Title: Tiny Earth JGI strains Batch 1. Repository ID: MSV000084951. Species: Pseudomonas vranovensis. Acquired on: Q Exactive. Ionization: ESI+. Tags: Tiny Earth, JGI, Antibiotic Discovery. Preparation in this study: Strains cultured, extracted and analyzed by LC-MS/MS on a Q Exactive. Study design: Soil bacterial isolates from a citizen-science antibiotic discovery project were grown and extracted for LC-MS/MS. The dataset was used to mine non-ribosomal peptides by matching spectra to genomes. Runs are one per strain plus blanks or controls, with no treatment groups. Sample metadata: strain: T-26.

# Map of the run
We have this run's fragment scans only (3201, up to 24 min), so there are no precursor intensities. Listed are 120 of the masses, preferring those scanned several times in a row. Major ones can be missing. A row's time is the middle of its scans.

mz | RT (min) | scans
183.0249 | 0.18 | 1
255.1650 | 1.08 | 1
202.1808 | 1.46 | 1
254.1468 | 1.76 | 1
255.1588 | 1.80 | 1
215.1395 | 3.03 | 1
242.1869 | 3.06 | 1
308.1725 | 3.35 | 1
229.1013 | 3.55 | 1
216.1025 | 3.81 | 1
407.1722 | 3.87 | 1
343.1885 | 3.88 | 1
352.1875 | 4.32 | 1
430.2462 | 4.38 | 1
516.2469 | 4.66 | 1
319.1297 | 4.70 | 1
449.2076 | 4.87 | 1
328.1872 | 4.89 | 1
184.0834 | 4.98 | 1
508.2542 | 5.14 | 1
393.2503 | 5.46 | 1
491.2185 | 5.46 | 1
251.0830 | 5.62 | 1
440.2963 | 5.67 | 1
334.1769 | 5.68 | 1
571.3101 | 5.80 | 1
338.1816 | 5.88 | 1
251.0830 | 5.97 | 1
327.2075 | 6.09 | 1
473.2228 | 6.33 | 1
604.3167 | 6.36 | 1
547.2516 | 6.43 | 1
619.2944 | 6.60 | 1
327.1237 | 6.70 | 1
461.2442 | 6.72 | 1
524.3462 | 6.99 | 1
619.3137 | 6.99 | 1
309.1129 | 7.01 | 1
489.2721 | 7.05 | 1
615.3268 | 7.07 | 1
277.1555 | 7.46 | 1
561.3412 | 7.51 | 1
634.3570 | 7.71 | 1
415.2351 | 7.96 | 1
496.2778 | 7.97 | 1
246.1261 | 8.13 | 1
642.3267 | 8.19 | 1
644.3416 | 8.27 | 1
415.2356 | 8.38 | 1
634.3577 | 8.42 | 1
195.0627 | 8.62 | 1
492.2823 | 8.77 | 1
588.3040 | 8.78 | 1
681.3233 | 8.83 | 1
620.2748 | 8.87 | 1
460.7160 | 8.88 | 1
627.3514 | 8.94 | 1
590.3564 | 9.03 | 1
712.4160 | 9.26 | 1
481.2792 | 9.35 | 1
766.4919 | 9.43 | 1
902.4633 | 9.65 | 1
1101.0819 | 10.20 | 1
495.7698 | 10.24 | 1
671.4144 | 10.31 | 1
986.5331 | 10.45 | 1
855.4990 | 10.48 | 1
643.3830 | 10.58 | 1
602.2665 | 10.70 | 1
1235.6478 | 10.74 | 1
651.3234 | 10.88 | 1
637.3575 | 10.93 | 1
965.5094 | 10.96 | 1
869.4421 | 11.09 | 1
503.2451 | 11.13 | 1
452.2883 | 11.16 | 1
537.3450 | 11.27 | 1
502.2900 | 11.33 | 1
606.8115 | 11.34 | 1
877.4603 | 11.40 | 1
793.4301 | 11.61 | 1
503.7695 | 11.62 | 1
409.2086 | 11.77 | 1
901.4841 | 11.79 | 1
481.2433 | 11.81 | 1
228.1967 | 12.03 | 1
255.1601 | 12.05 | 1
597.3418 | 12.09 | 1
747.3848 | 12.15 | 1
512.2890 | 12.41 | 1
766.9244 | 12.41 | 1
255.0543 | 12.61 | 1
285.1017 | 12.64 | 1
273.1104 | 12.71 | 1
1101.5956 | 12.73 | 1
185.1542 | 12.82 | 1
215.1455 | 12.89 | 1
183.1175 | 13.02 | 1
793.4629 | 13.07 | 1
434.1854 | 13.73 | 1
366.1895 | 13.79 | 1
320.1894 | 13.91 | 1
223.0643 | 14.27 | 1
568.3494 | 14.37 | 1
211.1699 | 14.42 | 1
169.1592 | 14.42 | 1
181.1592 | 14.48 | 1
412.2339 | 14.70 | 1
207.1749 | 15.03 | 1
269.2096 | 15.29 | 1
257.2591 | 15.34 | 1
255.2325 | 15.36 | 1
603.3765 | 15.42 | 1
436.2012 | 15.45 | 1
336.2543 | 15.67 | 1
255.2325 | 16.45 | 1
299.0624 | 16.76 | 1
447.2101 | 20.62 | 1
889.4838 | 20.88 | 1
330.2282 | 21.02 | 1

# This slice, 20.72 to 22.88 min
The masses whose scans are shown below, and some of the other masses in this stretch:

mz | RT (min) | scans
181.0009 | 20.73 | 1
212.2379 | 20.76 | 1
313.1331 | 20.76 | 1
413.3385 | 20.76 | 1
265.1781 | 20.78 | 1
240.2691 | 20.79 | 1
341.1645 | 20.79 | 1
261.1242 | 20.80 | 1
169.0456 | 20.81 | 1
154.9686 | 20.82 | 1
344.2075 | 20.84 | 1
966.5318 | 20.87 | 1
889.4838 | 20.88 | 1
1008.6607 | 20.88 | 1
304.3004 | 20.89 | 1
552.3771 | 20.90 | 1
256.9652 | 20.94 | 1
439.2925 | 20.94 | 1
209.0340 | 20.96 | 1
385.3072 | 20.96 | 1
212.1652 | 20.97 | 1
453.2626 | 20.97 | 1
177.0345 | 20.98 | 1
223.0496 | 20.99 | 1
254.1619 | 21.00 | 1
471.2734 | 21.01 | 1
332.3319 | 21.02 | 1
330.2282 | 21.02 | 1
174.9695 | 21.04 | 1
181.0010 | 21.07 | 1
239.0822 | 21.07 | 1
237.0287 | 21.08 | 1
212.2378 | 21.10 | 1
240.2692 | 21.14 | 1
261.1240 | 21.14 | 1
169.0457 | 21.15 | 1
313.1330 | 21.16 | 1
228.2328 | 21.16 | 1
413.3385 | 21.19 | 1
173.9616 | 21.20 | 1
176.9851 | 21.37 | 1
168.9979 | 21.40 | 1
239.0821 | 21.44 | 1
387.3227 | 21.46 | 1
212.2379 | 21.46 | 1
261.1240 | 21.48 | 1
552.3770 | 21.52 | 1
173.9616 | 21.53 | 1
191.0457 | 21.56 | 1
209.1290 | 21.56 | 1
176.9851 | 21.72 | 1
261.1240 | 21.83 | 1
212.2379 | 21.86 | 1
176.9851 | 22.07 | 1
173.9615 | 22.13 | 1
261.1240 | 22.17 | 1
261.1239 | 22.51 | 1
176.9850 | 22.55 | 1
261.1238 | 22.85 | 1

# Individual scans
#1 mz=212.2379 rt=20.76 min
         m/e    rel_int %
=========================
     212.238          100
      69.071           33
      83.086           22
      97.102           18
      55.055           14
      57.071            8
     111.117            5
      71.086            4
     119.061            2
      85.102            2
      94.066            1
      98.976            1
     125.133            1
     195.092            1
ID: Composition C14H30N+; not identified further.
Peaks:
  m/z 55.055 C4H7+
  m/z 57.071 C4H9+
  m/z 69.071 C5H9+
  m/z 71.086 C5H11+
  m/z 83.086 C6H11+
  m/z 85.102 C6H13+
  m/z 97.102 C7H13+
  m/z 111.117 C8H15+
  m/z 212.238 precursor

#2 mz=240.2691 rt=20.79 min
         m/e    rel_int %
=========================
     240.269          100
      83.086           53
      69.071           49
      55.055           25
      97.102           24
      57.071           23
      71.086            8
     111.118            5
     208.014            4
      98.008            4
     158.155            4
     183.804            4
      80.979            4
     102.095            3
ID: Composition C16H34N+; not identified further.
Peaks:
  m/z 55.055 C4H7+
  m/z 57.071 C4H9+
  m/z 69.071 C5H9+
  m/z 71.086 C5H11+
  m/z 83.086 C6H11+
  m/z 97.102 C7H13+
  m/z 111.118 C8H15+
  m/z 240.269 precursor

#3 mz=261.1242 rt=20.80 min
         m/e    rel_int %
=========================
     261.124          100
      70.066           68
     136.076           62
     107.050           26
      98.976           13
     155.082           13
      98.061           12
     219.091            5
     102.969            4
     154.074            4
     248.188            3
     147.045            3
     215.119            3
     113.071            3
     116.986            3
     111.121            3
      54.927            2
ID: Neutral formula C14H16N2O3 ([M+H]+); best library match cyclo(tyrosyl-prolyl), SMILES O=C1C(Cc2ccc(O)cc2)N=C(O)C2CCCN12.
Peaks:
  m/z 70.066 C4H8N+ pyrrolinium (proline/pyrrolidine immonium)
  m/z 98.061 C5H8NO+
  m/z 107.050 C7H7O+ hydroxybenzyl
  m/z 113.071 C5H9N2O+
  m/z 136.076 C8H10NO+ tyrosine immonium
  m/z 147.045 C9H7O2+
  m/z 155.082 C7H11N2O2+ (*C1N=C(O)C2CCCN2C1=O)
  m/z 261.124 precursor

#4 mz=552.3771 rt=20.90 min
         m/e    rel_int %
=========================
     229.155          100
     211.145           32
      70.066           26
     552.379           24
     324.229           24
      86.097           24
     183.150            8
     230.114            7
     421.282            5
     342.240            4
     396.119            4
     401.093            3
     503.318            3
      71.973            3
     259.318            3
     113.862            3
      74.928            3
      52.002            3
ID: C28H50N5O6+; most likely C28H49N5O6 as [M+H]+. No structure assigned.
Ranked candidates for C28H49N5O6 [M+H]+:
  CC(C)CC(N)C(=O)N1CCCC1C(=O)NC(CC(C)C)C(=O)N1CCCC1C(=O)NC(CC(C)C)C(=O)O (0.20)
  CCC(C)C(N)C(=O)N1CCCC1C(=O)NC(C(=O)N1CCCC1C(=O)NC(C(=O)O)C(C)CC)C(C)CC (in silico) (0.10)
  other (0.70)
Peaks:
  m/z 70.066 C4H8N+
  m/z 86.097 C5H12N+
  m/z 183.150 C10H19N2O+
  m/z 211.145 C11H19N2O2+
  m/z 229.155 C11H21N2O3+
  m/z 230.114 C9H16N3O4+
  m/z 324.229 C17H30N3O3+
  m/z 342.240 C17H32N3O4+
  m/z 421.282 C22H37N4O4+
  m/z 552.379 precursor

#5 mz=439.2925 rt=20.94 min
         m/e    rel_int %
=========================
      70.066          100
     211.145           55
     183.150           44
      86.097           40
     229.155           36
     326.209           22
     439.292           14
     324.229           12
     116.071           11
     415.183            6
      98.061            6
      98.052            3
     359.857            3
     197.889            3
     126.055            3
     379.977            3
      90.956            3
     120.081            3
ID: C22H39N4O5+; most likely C22H38N4O5 as [M+H]+. No structure assigned. Class: Polypeptides.
Ranked candidates for C22H38N4O5 [M+H]+:
  CC(C)CC(N)C(=O)N1CCCC1C(=O)N1CCCC1C(=O)NC(CC(C)C)C(=O)O (0.04)
  CCC(C)C(NC(=O)C1CCCN1C(=O)C1CCCN1C(=O)C(N)CC(C)C)C(=O)O (in silico) (0.04)
  CCC(C)C(N)C(=O)N1CCCC1C(=O)N1CCCC1C(=O)NC(C(=O)O)C(C)CC (in silico) (0.03)
  CCC(C)C(N)C(=O)N1CCCC1C(=O)N1CCCC1C(=O)NC(CC(C)C)C(=O)O (in silico) (0.03)
  other (0.86)
Peaks:
  m/z 70.066 C4H8N+
  m/z 86.097 C5H12N+
  m/z 98.061 C5H8NO+
  m/z 116.071 C5H10NO2+
  m/z 183.150 C10H19N2O+
  m/z 211.145 C11H19N2O2+
  m/z 229.155 C11H21N2O3+
  m/z 324.229 C17H30N3O3+
  m/z 326.209 C16H28N3O4+
  m/z 439.292 precursor

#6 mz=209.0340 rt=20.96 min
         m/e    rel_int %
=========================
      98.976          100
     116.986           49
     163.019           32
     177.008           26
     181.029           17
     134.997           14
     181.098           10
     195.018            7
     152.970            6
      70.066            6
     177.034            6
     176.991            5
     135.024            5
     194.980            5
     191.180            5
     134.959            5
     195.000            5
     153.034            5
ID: Probably not a sample metabolite as such: calcium adduct ion, CaC6H12NO3Na+.

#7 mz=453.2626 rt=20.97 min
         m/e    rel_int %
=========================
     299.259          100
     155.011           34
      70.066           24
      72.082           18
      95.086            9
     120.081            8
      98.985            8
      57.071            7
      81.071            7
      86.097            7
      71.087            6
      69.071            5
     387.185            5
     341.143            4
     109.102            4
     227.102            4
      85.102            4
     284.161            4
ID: Small ions: 120.081 C8H10N+, 95.086 C7H11+, 86.097 C5H12N+.

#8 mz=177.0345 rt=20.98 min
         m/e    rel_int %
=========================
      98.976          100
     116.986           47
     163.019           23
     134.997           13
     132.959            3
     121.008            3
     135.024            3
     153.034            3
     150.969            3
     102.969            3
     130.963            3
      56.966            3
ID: Probably not a sample metabolite as such: calcium adduct ion, CaC7H9N2O+.

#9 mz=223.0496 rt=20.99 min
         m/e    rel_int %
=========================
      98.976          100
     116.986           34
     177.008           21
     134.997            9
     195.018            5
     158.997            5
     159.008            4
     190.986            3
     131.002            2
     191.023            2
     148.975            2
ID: Probably not a sample metabolite as such: calcium adduct ion, CaC6H15O6+.

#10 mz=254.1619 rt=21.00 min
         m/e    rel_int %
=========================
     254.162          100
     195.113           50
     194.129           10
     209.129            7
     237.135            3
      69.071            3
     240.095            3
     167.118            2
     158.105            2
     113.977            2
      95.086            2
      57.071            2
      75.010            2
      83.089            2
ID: Tentatively Verpacamide A, NC(N)=NCCCC1NC(=O)C2CCCN2C1=O or a related isomer (C11H19N5O2, [M+H]+).
Peaks:
  m/z 69.071 C5H9+
  m/z 167.118 C9H15N2O+ loss of C2H5N3O
  m/z 194.129 C10H16N3O+ loss of CH4N2O
  m/z 195.113 C10H15N2O2+ loss of CH5N3
  m/z 237.135 C11H17N4O2+ loss of NH3
  m/z 254.162 precursor

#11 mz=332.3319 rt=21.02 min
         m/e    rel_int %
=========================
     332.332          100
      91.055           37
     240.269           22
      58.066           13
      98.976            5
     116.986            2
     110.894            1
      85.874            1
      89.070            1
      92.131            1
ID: [M]+ of C23H42N: Benzyl-dimethyl-tetradecylammonium, CCCCCCCCCCCCCC[N+](C)(C)Cc1ccccc1, or an isomer much like it.
Peaks:
  m/z 58.066 C3H8N+
  m/z 91.055 C7H7+
  m/z 240.269 C16H34N+ loss of C7H8
  m/z 332.332 precursor

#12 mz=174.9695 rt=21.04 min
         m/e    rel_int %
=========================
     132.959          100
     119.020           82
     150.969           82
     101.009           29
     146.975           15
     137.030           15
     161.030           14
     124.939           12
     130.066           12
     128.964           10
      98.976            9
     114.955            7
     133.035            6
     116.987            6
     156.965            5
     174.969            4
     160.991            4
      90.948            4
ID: Probably not a sample metabolite as such: iron adduct ion, FeC4H7O4+.

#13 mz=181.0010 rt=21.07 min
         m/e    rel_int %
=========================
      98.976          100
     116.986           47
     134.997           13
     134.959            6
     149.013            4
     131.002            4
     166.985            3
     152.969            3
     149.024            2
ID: Likely inorganic or metal-containing ion.

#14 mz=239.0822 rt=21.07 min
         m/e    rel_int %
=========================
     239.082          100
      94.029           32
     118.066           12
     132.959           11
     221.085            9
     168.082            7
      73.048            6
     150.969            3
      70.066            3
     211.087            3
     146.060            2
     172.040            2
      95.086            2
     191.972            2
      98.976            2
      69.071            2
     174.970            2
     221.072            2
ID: C14H11N2O2+; most likely C14H10N2O2 as [M+H]+. No structure assigned.
Ranked candidates for C14H10N2O2 [M+H]+:
  3-benzylpyrrolo[1,2-a]pyrazine-1,4-dione, O=C1N=C(Cc2ccccc2)C(=O)n2cccc21 (0.16)
  other (0.84)
Peaks:
  m/z 94.029 C5H4NO+
  m/z 118.066 C8H8N+
  m/z 146.060 C9H8NO+ loss of C5H3NO
  m/z 168.082 C12H10N+ loss of C2HNO2
  m/z 172.040 C10H6NO2+ loss of C4H5N
  m/z 211.087 C13H11N2O+ loss of CO
  m/z 221.072 C14H9N2O+ loss of H2O
  m/z 239.082 precursor

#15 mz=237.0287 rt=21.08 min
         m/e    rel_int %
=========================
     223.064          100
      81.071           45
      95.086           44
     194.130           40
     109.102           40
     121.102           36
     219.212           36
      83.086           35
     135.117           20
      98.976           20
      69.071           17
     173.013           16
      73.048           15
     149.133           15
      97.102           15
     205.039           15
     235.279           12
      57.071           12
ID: Probably not a sample metabolite as such: calcium adduct ion, CaC7H12NO4Na+. This scan alone may not settle the call.

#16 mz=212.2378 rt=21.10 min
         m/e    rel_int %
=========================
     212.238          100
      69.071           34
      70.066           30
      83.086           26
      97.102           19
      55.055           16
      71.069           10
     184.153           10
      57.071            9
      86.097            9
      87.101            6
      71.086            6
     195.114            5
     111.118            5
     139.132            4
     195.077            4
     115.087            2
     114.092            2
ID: C14H30N+; most likely C14H29N as [M+H]+. No structure assigned.
Ranked candidates for C14H29N [M+H]+:
  tetradec-7-en-1-amine, CCCCCCC=CCCCCCCN (0.12)
  other (0.88)
Peaks:
  m/z 55.055 C4H7+
  m/z 57.071 C4H9+
  m/z 69.071 C5H9+
  m/z 70.066 C4H8N+
  m/z 71.086 C5H11+
  m/z 83.086 C6H11+
  m/z 86.097 C5H12N+
  m/z 97.102 C7H13+
  m/z 111.118 C8H15+
  m/z 212.238 precursor

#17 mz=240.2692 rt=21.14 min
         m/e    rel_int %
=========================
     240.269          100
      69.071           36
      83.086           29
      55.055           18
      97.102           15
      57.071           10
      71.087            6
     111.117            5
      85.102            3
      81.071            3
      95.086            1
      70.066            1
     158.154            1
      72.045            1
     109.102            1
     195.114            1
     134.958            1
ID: Composition C16H34N+; not identified further.
Peaks:
  m/z 55.055 C4H7+
  m/z 57.071 C4H9+
  m/z 69.071 C5H9+
  m/z 71.087 C5H11+
  m/z 81.071 C6H9+
  m/z 83.086 C6H11+
  m/z 85.102 C6H13+
  m/z 97.102 C7H13+
  m/z 111.117 C8H15+
  m/z 240.269 precursor

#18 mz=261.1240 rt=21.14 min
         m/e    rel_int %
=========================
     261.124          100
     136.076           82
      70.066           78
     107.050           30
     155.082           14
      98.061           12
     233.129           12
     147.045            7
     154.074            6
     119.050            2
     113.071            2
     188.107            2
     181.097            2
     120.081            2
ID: Putatively cyclo(tyrosyl-prolyl) (C14H16N2O3, [M+H]+): O=C1C(Cc2ccc(O)cc2)N=C(O)C2CCCN12.
Peaks:
  m/z 70.066 C4H8N+ pyrrolinium (proline/pyrrolidine immonium)
  m/z 98.061 C5H8NO+
  m/z 107.050 C7H7O+ hydroxybenzyl
  m/z 113.071 C5H9N2O+
  m/z 119.050 C8H7O+
  m/z 136.076 C8H10NO+ tyrosine immonium
  m/z 147.045 C9H7O2+
  m/z 155.082 C7H11N2O2+ (*C1N=C(O)C2CCCN2C1=O)
  m/z 188.107 C12H14NO+ loss of C2H3NO2
  m/z 233.129 C13H17N2O2+ loss of CO
  m/z 261.124 precursor

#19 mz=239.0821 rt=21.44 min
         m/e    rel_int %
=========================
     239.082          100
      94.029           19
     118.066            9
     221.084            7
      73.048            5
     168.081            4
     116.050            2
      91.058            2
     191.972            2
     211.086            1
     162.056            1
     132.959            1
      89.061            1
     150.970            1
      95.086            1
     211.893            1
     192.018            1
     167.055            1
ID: C14H11N2O2+; most likely C14H10N2O2 as [M+H]+. No structure assigned.
Ranked candidates for C14H10N2O2 [M+H]+:
  3-benzylpyrrolo[1,2-a]pyrazine-1,4-dione, O=C1N=C(Cc2ccccc2)C(=O)n2cccc21 (0.16)
  other (0.84)
Peaks:
  m/z 94.029 C5H4NO+
  m/z 116.050 C8H6N+
  m/z 118.066 C8H8N+
  m/z 162.056 C9H8NO2+ loss of C5H3N
  m/z 168.081 C12H10N+ loss of C2HNO2
  m/z 211.086 C13H11N2O+ loss of CO
  m/z 239.082 precursor

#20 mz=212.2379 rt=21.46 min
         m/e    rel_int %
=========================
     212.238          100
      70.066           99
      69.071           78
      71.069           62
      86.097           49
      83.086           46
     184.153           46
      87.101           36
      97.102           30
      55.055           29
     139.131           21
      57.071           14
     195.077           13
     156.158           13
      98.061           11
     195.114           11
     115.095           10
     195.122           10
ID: C14H30N+; most likely C14H29N as [M+H]+. No structure assigned.
Ranked candidates for C14H29N [M+H]+:
  tetradec-7-en-1-amine, CCCCCCC=CCCCCCCN (0.12)
  other (0.88)
Peaks:
  m/z 55.055 C4H7+
  m/z 57.071 C4H9+
  m/z 69.071 C5H9+
  m/z 70.066 C4H8N+
  m/z 83.086 C6H11+
  m/z 86.097 C5H12N+
  m/z 97.102 C7H13+
  m/z 212.238 precursor

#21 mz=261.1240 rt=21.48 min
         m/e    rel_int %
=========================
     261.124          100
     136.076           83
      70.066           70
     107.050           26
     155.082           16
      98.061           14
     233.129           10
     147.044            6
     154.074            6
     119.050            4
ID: C14H16N2O3, seen as [M+H]+. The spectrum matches cyclo(tyrosyl-prolyl), O=C1C(Cc2ccc(O)cc2)N=C(O)C2CCCN12 (MSI level 2).
Peaks:
  m/z 70.066 C4H8N+ pyrrolinium (proline/pyrrolidine immonium)
  m/z 98.061 C5H8NO+
  m/z 107.050 C7H7O+ hydroxybenzyl
  m/z 119.050 C8H7O+
  m/z 136.076 C8H10NO+ tyrosine immonium
  m/z 147.044 C9H7O2+
  m/z 155.082 C7H11N2O2+ (*C1N=C(O)C2CCCN2C1=O)
  m/z 233.129 C13H17N2O2+ loss of CO
  m/z 261.124 precursor

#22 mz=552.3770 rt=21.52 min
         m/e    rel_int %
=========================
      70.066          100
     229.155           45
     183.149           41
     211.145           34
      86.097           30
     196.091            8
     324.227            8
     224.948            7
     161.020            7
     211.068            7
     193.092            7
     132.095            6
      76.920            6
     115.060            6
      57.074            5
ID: C28H50N5O6+; most likely C28H49N5O6 as [M+H]+. No structure assigned.
Ranked candidates for C28H49N5O6 [M+H]+:
  CC(C)CC(N)C(=O)N1CCCC1C(=O)NC(CC(C)C)C(=O)N1CCCC1C(=O)NC(CC(C)C)C(=O)O (0.22)
  CCC(C)C(N)C(=O)N1CCCC1C(=O)NC(C(=O)N1CCCC1C(=O)NC(C(=O)O)C(C)CC)C(C)CC (in silico) (0.14)
  other (0.64)
Peaks:
  m/z 70.066 C4H8N+
  m/z 86.097 C5H12N+
  m/z 161.020 C4H5N2O5+
  m/z 183.149 C10H19N2O+
  m/z 211.068 C4H11N4O6+
  m/z 211.145 C11H19N2O2+
  m/z 229.155 C11H21N2O3+

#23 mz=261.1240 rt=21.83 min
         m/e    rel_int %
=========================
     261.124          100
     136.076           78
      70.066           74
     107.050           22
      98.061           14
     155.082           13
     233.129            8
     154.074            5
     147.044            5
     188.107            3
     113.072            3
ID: Neutral formula C14H16N2O3 ([M+H]+); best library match cyclo(tyrosyl-prolyl), SMILES OC1=NC(Cc2ccc(O)cc2)C(=O)N2CCCC12.
Peaks:
  m/z 70.066 C4H8N+ pyrrolinium (proline/pyrrolidine immonium)
  m/z 98.061 C5H8NO+
  m/z 107.050 C7H7O+ hydroxybenzyl
  m/z 113.072 C5H9N2O+
  m/z 136.076 C8H10NO+ tyrosine immonium
  m/z 147.044 C9H7O2+
  m/z 155.082 C7H11N2O2+ (*C1N=C(O)C2CCCN2C1=O)
  m/z 188.107 C12H14NO+ loss of C2H3NO2
  m/z 233.129 C13H17N2O2+ loss of CO
  m/z 261.124 precursor

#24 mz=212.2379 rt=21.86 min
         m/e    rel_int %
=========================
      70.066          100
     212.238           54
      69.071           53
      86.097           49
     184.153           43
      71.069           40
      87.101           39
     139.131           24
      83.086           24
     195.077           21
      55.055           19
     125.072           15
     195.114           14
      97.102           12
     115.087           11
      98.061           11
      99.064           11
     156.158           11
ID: C14H30N+; most likely C14H29N as [M+H]+. No structure assigned.
Ranked candidates for C14H29N [M+H]+:
  tetradec-7-en-1-amine, CCCCCCC=CCCCCCCN (0.12)
  other (0.88)
Peaks:
  m/z 55.055 C4H7+
  m/z 69.071 C5H9+
  m/z 70.066 C4H8N+
  m/z 83.086 C6H11+
  m/z 86.097 C5H12N+
  m/z 97.102 C7H13+
  m/z 212.238 precursor

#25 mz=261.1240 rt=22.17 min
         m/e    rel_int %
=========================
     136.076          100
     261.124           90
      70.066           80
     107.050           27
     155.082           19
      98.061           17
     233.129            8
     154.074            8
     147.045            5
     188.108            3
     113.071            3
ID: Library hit: cyclo(tyrosyl-prolyl); C14H16N2O3; [M+H]+; O=C1C(Cc2ccc(O)cc2)N=C(O)C2CCCN12.
Peaks:
  m/z 70.066 C4H8N+ pyrrolinium (proline/pyrrolidine immonium)
  m/z 98.061 C5H8NO+
  m/z 107.050 C7H7O+ hydroxybenzyl
  m/z 113.071 C5H9N2O+
  m/z 136.076 C8H10NO+ tyrosine immonium
  m/z 147.045 C9H7O2+
  m/z 155.082 C7H11N2O2+ (*C1N=C(O)C2CCCN2C1=O)
  m/z 188.108 C12H14NO+ loss of C2H3NO2
  m/z 233.129 C13H17N2O2+ loss of CO
  m/z 261.124 precursor

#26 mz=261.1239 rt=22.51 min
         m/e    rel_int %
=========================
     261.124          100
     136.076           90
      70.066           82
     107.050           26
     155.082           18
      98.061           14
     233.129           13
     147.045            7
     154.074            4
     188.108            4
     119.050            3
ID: Level 2: cyclo(tyrosyl-prolyl) | C14H16N2O3 | [M+H]+ | O=C1C(Cc2ccc(O)cc2)N=C(O)C2CCCN12.
Peaks:
  m/z 70.066 C4H8N+ pyrrolinium (proline/pyrrolidine immonium)
  m/z 98.061 C5H8NO+
  m/z 107.050 C7H7O+ hydroxybenzyl
  m/z 119.050 C8H7O+
  m/z 136.076 C8H10NO+ tyrosine immonium
  m/z 147.045 C9H7O2+
  m/z 155.082 C7H11N2O2+ (*C1N=C(O)C2CCCN2C1=O)
  m/z 188.108 C12H14NO+ loss of C2H3NO2
  m/z 233.129 C13H17N2O2+ loss of CO
  m/z 261.124 precursor

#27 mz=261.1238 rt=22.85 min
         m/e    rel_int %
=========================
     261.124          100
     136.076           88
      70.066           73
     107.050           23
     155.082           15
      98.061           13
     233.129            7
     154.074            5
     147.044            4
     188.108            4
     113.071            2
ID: Level 2: cyclo(tyrosyl-prolyl) | C14H16N2O3 | [M+H]+ | O=C1C(Cc2ccc(O)cc2)N=C(O)C2CCCN12.
Peaks:
  m/z 70.066 C4H8N+ pyrrolinium (proline/pyrrolidine immonium)
  m/z 98.061 C5H8NO+
  m/z 107.050 C7H7O+ hydroxybenzyl
  m/z 113.071 C5H9N2O+
  m/z 136.076 C8H10NO+ tyrosine immonium
  m/z 147.044 C9H7O2+
  m/z 155.082 C7H11N2O2+ (*C1N=C(O)C2CCCN2C1=O)
  m/z 188.108 C12H14NO+ loss of C2H3NO2
  m/z 233.129 C13H17N2O2+ loss of CO
  m/z 261.124 precursor

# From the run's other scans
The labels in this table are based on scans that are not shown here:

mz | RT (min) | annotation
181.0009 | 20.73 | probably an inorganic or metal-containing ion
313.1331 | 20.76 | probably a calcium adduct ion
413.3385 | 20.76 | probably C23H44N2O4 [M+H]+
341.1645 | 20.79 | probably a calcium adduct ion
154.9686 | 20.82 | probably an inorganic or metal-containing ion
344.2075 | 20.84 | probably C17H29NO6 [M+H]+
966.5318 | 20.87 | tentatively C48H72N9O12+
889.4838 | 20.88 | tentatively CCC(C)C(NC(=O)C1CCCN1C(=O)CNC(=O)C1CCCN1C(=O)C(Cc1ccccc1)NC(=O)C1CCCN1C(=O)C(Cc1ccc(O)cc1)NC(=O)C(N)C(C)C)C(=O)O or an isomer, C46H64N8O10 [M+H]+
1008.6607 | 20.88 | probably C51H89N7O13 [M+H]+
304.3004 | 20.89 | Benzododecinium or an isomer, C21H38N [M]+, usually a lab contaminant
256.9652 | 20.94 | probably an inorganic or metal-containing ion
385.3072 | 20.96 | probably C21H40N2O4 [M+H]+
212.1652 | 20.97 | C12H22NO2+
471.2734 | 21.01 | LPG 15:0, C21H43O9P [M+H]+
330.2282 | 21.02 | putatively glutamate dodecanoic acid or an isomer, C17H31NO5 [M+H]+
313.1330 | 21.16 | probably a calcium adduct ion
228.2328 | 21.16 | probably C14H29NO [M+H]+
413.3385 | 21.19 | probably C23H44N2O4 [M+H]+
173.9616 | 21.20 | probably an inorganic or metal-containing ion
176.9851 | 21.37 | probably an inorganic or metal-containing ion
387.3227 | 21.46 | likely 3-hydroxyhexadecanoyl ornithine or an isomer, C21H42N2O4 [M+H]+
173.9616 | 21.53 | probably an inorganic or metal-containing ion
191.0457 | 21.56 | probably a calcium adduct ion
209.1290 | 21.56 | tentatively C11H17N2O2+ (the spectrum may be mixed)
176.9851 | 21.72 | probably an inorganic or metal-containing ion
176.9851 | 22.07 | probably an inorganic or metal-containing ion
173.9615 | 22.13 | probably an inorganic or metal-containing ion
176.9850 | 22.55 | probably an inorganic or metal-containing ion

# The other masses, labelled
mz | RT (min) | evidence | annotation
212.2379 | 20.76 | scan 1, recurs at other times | C14H30N+ (perhaps background, or a peak's tail)
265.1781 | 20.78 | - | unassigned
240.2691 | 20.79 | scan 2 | C16H34N+
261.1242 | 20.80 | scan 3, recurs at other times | putatively cyclo(tyrosyl-prolyl), C14H16N2O3 [M+H]+ (perhaps background, or a peak's tail)
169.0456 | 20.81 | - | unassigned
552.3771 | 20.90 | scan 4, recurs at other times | probably C28H49N5O6 [M+H]+ (perhaps background, or a peak's tail)
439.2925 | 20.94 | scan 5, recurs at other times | probably C22H38N4O5 [M+H]+ (perhaps background, or a peak's tail)
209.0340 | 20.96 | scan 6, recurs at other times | probably a calcium adduct ion (perhaps background, or a peak's tail)
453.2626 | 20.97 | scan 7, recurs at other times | unassigned (perhaps background, or a peak's tail)
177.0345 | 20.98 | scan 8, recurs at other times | probably a calcium adduct ion (perhaps background, or a peak's tail)
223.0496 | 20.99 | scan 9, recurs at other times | probably a calcium adduct ion (perhaps background, or a peak's tail)
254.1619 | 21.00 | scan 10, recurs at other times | tentatively Verpacamide A or an isomer, C11H19N5O2 [M+H]+ (perhaps background, or a peak's tail)
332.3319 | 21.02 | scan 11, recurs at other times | Benzyl-dimethyl-tetradecylammonium or an isomer, C23H42N [M]+, usually a lab contaminant (perhaps background, or a peak's tail)
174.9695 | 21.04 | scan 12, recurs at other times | probably an iron adduct ion (perhaps background, or a peak's tail)
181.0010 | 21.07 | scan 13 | probably an inorganic or metal-containing ion
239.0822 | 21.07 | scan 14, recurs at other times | probably C14H10N2O2 [M+H]+ (perhaps background, or a peak's tail)
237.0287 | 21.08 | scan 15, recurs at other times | probably a calcium adduct ion (perhaps background, or a peak's tail)
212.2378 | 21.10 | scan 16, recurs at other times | probably C14H29N [M+H]+ (perhaps background, or a peak's tail)
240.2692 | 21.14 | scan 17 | C16H34N+
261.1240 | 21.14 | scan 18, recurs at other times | putatively cyclo(tyrosyl-prolyl), C14H16N2O3 [M+H]+ (perhaps background, or a peak's tail)
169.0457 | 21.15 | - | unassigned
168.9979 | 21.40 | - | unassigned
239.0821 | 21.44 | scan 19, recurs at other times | probably C14H10N2O2 [M+H]+ (perhaps background, or a peak's tail)
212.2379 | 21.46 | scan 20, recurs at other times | probably C14H29N [M+H]+ (perhaps background, or a peak's tail)
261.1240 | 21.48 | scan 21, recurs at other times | putatively cyclo(tyrosyl-prolyl), C14H16N2O3 [M+H]+ (perhaps background, or a peak's tail)
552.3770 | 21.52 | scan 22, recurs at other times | probably C28H49N5O6 [M+H]+ (perhaps background, or a peak's tail)
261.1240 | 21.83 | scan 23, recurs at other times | putatively cyclo(tyrosyl-prolyl), C14H16N2O3 [M+H]+ (perhaps background, or a peak's tail)
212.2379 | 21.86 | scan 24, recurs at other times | probably C14H29N [M+H]+ (perhaps background, or a peak's tail)
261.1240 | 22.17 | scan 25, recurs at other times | putatively cyclo(tyrosyl-prolyl), C14H16N2O3 [M+H]+ (perhaps background, or a peak's tail)
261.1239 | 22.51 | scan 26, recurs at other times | putatively cyclo(tyrosyl-prolyl), C14H16N2O3 [M+H]+ (perhaps background, or a peak's tail)
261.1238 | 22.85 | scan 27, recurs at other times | putatively cyclo(tyrosyl-prolyl), C14H16N2O3 [M+H]+ (perhaps background, or a peak's tail)